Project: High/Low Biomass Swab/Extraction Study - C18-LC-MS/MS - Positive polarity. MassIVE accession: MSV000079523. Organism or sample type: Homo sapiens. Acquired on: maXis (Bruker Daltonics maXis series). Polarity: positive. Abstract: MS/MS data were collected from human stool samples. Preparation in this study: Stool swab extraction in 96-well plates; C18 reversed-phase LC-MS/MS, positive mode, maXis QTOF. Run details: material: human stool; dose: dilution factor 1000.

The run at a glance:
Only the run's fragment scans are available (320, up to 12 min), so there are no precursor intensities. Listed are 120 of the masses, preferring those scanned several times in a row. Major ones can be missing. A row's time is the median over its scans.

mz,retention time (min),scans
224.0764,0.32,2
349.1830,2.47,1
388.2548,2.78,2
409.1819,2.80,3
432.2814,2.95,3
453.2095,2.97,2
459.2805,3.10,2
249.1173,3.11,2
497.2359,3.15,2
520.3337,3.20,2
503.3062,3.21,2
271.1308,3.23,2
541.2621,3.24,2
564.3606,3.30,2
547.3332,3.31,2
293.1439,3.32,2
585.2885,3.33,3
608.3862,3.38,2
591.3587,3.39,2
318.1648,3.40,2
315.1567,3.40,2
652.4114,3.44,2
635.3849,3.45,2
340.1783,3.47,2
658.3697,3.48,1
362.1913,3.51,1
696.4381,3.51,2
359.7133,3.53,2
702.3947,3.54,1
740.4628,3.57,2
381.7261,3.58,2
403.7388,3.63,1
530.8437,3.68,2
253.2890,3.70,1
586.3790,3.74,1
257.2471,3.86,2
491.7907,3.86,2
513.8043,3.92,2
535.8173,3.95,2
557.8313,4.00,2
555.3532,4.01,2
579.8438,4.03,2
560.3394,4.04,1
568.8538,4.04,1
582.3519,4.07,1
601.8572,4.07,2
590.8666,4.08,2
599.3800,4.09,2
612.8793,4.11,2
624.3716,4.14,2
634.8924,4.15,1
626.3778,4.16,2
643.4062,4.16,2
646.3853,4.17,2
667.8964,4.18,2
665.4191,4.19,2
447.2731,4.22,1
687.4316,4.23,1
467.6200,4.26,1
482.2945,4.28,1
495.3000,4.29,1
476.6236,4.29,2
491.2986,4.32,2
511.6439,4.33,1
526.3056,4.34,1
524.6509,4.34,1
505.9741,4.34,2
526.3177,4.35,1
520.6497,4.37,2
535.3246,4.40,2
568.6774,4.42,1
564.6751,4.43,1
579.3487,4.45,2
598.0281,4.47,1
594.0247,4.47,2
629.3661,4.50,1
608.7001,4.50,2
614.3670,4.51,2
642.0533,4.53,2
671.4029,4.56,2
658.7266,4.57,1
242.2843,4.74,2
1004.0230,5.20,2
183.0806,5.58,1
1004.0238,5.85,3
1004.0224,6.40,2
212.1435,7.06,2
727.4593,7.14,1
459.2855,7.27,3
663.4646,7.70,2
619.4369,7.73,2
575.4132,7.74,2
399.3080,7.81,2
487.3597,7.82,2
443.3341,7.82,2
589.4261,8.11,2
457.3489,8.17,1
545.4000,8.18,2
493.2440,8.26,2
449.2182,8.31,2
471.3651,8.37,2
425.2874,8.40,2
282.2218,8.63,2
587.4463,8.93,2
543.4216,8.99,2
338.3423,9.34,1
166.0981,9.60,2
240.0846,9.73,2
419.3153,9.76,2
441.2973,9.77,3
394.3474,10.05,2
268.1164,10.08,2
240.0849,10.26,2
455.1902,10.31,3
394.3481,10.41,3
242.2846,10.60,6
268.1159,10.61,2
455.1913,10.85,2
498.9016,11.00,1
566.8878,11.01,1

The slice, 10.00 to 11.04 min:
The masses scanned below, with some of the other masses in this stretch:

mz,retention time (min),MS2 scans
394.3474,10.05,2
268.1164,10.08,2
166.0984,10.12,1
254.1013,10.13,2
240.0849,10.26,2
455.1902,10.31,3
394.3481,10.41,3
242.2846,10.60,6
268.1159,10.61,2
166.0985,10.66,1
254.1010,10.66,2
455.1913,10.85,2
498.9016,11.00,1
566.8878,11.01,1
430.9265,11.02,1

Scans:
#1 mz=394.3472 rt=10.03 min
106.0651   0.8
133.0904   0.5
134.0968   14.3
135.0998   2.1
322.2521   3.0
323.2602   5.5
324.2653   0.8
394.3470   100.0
[M+H]+ of C28H43N, probably DODPA, CC(C)(C)CC(C)(C)c1ccc(Nc2ccc(C(C)(C)CC(C)(C)C)cc2)cc1. Estimated probability 0.71. Class: Benzene and substituted derivatives.
Structure candidates for C28H43N [M+H]+, most likely first: DODPA, CC(C)(C)CC(C)(C)c1ccc(Nc2ccc(C(C)(C)CC(C)(C)C)cc2)cc1 (0.71) | CCCCCC(C)(C)c1ccc(Nc2ccc(C(C)(C)CCCCC)cc2)cc1 (0.12) | CCC(C)(C)C(C)(C)c1ccc(Nc2ccc(C(C)(C)C(C)(C)CC)cc2)cc1 (0.04) | something else (0.13)
Peaks: 106.0651 C7H8N+ | 134.0968 C9H12N+ | 322.2521 C23H32N+ loss of C5H12 | 394.3470 precursor

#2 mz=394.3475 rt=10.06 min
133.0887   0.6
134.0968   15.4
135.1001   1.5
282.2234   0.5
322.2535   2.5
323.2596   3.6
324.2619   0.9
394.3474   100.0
[M+H]+ of C28H43N, probably DODPA, CC(C)(C)CC(C)(C)c1ccc(Nc2ccc(C(C)(C)CC(C)(C)C)cc2)cc1. Estimated probability 0.71.
Structure candidates for C28H43N [M+H]+, most likely first: DODPA, CC(C)(C)CC(C)(C)c1ccc(Nc2ccc(C(C)(C)CC(C)(C)C)cc2)cc1 (0.71) | CCCCCC(C)(C)c1ccc(Nc2ccc(C(C)(C)CCCCC)cc2)cc1 (0.12) | CCC(C)(C)C(C)(C)c1ccc(Nc2ccc(C(C)(C)C(C)(C)CC)cc2)cc1 (0.04) | something else (0.13)
Peaks: 134.0968 C9H12N+ | 322.2535 C23H32N+ loss of C5H12 | 394.3474 precursor

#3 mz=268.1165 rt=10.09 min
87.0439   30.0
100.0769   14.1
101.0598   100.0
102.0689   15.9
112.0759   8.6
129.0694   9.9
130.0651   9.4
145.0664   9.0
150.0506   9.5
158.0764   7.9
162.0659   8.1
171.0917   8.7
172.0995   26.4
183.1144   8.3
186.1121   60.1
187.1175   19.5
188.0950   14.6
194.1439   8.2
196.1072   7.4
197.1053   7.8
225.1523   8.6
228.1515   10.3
Fragments with one fitting formula: 100.0769 C5H10NO+, 87.0439 C4H7O2+.

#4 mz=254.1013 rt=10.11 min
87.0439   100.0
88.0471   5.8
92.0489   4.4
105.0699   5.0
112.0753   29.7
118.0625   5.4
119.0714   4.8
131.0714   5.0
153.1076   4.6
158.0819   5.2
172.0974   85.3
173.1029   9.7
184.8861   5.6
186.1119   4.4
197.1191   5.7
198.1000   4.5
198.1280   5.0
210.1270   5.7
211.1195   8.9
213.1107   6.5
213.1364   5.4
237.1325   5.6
C10H17NNaO5+; most likely C10H17NO5 as [M+Na]+. No structure assigned. Estimated probability 0.75. Class: Carboxylic acids and derivatives.
Structure candidates for C10H17NO5 [M+Na]+, most likely first: 2-[acetyl(2-acetyloxyethyl)amino]ethyl acetate, CC(=O)OCCN(CCOC(C)=O)C(C)=O (0.30) | something else (0.70)
Peaks: 87.0439 C4H7O2+ | 92.0489 C6H6N+ | 105.0699 C8H9+ | 112.0753 C6H10NO+ | 118.0625 C6H9NNa+ | 119.0714 C5H11O3+ | 131.0714 C6H11O3+ | 158.0819 C7H12NO3+ loss of C3H5NaO2 | 172.0974 C8H14NO3+ loss of C2H3NaO2

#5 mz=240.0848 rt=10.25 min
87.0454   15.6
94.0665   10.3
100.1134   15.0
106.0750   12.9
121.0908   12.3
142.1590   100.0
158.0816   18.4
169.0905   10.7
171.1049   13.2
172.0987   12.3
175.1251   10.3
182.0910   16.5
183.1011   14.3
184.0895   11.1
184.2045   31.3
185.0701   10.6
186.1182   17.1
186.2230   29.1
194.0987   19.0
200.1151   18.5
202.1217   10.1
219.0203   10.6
Fragments with one fitting formula: 100.1134 C6H14N+, 94.0665 C6H8N+, 87.0454 C4H7O2+.

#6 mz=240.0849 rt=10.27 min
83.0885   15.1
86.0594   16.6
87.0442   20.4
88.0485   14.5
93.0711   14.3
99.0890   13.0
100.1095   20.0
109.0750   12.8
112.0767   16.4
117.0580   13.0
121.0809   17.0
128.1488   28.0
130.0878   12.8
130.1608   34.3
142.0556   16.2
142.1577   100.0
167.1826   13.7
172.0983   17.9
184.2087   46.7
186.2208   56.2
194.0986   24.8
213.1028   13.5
Fragments with one fitting formula: 130.0878 C6H12NO2+, 87.0442 C4H7O2+, 86.0594 C4H8NO+.

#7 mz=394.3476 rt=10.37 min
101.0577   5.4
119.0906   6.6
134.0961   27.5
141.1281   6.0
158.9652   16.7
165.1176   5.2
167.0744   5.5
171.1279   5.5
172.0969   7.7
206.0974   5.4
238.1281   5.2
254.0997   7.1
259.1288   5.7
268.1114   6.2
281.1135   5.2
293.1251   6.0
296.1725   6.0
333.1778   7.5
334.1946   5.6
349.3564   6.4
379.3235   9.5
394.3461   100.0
[M+H]+ of C28H43N; probably DODPA, CC(C)(C)CC(C)(C)c1ccc(Nc2ccc(C(C)(C)CC(C)(C)C)cc2)cc1 or a near isomer.

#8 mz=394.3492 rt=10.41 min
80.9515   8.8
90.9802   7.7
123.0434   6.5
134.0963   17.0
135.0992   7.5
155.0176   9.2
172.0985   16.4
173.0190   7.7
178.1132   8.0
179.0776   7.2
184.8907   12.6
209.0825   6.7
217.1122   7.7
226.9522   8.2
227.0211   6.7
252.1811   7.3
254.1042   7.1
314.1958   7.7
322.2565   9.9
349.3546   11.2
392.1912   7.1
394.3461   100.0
Tentative composition C28H44N+. This scan alone may not settle the call.

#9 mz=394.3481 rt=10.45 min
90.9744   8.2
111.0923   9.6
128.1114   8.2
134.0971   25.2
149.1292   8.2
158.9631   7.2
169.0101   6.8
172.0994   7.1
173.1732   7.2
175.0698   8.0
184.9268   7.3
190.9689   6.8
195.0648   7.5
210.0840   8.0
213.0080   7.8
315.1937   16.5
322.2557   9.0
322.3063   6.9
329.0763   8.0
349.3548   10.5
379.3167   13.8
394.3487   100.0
Tentative composition C28H44N+. This scan alone may not settle the call.

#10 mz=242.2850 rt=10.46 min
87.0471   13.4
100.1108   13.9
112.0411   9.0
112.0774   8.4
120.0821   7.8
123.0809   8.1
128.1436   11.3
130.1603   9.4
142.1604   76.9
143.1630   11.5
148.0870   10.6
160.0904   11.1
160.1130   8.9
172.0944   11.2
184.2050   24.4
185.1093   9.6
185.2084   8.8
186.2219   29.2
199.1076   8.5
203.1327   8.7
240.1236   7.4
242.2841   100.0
Composition C16H36N+; not identified further. Estimated probability 0.99.
Peaks: 100.1108 C6H14N+ | 128.1436 C8H18N+ | 130.1603 C8H20N+ | 142.1604 C9H20N+ | 184.2050 C12H26N+ loss of C4H10 | 186.2219 C12H28N+ loss of C4H8 | 242.2841 precursor

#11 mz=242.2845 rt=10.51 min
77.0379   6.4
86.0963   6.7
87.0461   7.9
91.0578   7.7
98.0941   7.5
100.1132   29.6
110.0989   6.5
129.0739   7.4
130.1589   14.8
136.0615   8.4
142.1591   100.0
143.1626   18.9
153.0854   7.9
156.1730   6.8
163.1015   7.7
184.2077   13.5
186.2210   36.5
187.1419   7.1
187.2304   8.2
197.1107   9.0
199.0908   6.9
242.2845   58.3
Composition C16H36N+; not identified further. Estimated probability 0.99. Class: Organonitrogen compounds.
Peaks: 86.0963 C5H12N+ | 100.1132 C6H14N+ | 130.1589 C8H20N+ | 142.1591 C9H20N+ | 184.2077 C12H26N+ loss of C4H10 | 186.2210 C12H28N+ loss of C4H8 | 242.2845 precursor

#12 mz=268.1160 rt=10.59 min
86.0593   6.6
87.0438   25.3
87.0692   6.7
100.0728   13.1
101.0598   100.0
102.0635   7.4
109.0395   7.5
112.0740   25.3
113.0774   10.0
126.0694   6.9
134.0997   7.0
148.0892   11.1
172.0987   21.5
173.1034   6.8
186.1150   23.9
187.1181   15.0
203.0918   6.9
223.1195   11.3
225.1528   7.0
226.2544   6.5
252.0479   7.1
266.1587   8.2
Fragments with one fitting formula: 87.0438 C4H7O2+, 86.0593 C4H8NO+.

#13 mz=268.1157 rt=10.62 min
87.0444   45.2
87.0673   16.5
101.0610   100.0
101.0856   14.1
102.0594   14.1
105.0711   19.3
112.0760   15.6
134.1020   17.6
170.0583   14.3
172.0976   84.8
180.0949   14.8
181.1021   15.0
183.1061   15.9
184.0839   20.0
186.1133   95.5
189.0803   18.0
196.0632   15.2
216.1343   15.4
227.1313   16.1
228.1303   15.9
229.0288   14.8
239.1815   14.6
Fragments with one fitting formula: 101.0610 C5H9O2+, 87.0444 C4H7O2+.

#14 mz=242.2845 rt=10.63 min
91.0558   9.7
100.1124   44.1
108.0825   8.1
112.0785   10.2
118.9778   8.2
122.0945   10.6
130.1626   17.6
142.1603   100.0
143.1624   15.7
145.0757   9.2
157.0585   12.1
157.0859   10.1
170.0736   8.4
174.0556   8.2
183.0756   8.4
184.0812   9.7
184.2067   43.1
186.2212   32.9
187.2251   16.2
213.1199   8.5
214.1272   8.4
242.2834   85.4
Composition C16H36N+; not identified further. Estimated probability 0.99. Class: Organonitrogen compounds.
Peaks: 100.1124 C6H14N+ | 142.1603 C9H20N+ | 184.2067 C12H26N+ loss of C4H10 | 186.2212 C12H28N+ loss of C4H8 | 242.2834 precursor

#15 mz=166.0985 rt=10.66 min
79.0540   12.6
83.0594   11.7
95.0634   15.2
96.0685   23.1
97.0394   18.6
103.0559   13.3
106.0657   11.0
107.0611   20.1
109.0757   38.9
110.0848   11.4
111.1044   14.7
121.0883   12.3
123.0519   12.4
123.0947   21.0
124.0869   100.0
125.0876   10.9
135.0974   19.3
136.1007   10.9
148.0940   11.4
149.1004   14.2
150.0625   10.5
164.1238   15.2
C8H12N3O+; most likely C8H11N3O as [M+H]+. No structure assigned. This scan alone may not settle the call. Estimated probability 0.70.
Structure candidates for C8H11N3O [M+H]+, most likely first: CC(=O)Nc1c(N)cccc1N (in silico) (0.04) | CC(=O)Nc1cc(C)cc(N)n1 (in silico) (0.03) | CC(=O)Nc1ccc(C)c(N)n1 (in silico) (0.03) | something else (0.90)
Peaks: 79.0540 C6H7+ loss of C2H5N3O | 83.0594 C4H7N2+ loss of C4H5NO | 97.0394 C4H5N2O+ loss of C4H7N | 106.0657 C7H8N+ loss of CH4N2O | 107.0611 C6H7N2+ loss of C2H5NO | 109.0757 C6H9N2+ loss of C2H3NO | 124.0869 C6H10N3+ loss of C2H2O

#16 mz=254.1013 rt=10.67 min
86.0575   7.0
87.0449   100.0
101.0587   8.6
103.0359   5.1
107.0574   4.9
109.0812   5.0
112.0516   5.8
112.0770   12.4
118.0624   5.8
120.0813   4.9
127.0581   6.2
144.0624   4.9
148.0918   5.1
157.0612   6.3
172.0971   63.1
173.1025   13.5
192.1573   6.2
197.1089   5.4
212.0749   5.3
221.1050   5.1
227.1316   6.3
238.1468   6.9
C10H17NNaO5+; most likely C10H17NO5 as [M+Na]+. No structure assigned. This scan alone may not settle the call. Estimated probability 0.72.
Structure candidates for C10H17NO5 [M+Na]+, most likely first: 2-[acetyl(2-acetyloxyethyl)amino]ethyl acetate, CC(=O)OCCN(CCOC(C)=O)C(C)=O (0.37) | something else (0.63)
Peaks: 87.0449 C4H7O2+ | 101.0587 C5H9O2+ | 112.0770 C6H10NO+ | 118.0624 C6H9NNa+ | 120.0813 C8H10N+ | 144.0624 C4H11NNaO3+ | 172.0971 C8H14NO3+ loss of C2H3NaO2

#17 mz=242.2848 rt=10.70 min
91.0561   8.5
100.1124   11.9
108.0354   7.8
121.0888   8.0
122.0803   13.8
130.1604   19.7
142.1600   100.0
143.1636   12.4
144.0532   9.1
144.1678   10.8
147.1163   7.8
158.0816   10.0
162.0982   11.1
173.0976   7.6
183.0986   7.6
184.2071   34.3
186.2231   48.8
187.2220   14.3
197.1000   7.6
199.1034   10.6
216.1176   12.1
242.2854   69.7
Composition C16H36N+; not identified further. Estimated probability 0.99. Class: Organonitrogen compounds.
Peaks: 100.1124 C6H14N+ | 130.1604 C8H20N+ | 142.1600 C9H20N+ | 184.2071 C12H26N+ loss of C4H10 | 186.2231 C12H28N+ loss of C4H8 | 242.2854 precursor

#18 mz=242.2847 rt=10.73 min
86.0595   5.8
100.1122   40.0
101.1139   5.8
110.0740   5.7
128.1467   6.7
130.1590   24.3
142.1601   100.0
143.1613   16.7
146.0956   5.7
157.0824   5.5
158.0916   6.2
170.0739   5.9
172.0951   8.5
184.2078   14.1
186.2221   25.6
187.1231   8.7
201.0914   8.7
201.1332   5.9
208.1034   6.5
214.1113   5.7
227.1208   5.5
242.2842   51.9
Composition C16H36N+; not identified further. Estimated probability 0.99. Class: Organonitrogen compounds.
Peaks: 100.1122 C6H14N+ | 130.1590 C8H20N+ | 142.1601 C9H20N+ | 184.2078 C12H26N+ loss of C4H10 | 186.2221 C12H28N+ loss of C4H8 | 242.2842 precursor

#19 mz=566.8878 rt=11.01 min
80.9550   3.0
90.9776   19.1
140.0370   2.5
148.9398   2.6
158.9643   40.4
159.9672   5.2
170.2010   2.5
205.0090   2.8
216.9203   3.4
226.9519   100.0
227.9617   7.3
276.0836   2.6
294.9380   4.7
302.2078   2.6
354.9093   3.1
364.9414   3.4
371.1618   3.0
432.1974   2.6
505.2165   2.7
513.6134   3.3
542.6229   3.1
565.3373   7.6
Likely salt cluster ion. Estimated probability 0.80.

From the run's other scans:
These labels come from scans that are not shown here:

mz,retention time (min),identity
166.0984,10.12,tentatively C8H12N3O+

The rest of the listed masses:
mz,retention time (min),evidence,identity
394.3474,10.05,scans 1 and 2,"likely DODPA, C28H43N [M+H]+, usually a lab contaminant"
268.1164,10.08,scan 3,unlabelled
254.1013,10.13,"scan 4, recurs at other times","probably C10H17NO5 [M+Na]+ (perhaps background, or a peak's tail)"
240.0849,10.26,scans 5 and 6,unlabelled
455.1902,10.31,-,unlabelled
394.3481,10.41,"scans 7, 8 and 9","likely DODPA or an isomer, C28H43N [M+H]+, usually a lab contaminant"
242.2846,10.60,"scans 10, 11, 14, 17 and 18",C16H36N+
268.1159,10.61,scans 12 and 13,unlabelled
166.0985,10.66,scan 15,probably C8H11N3O [M+H]+
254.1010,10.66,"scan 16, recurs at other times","probably C10H17NO5 [M+Na]+ (perhaps background, or a peak's tail)"
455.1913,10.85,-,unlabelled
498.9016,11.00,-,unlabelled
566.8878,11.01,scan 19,probably a salt cluster ion
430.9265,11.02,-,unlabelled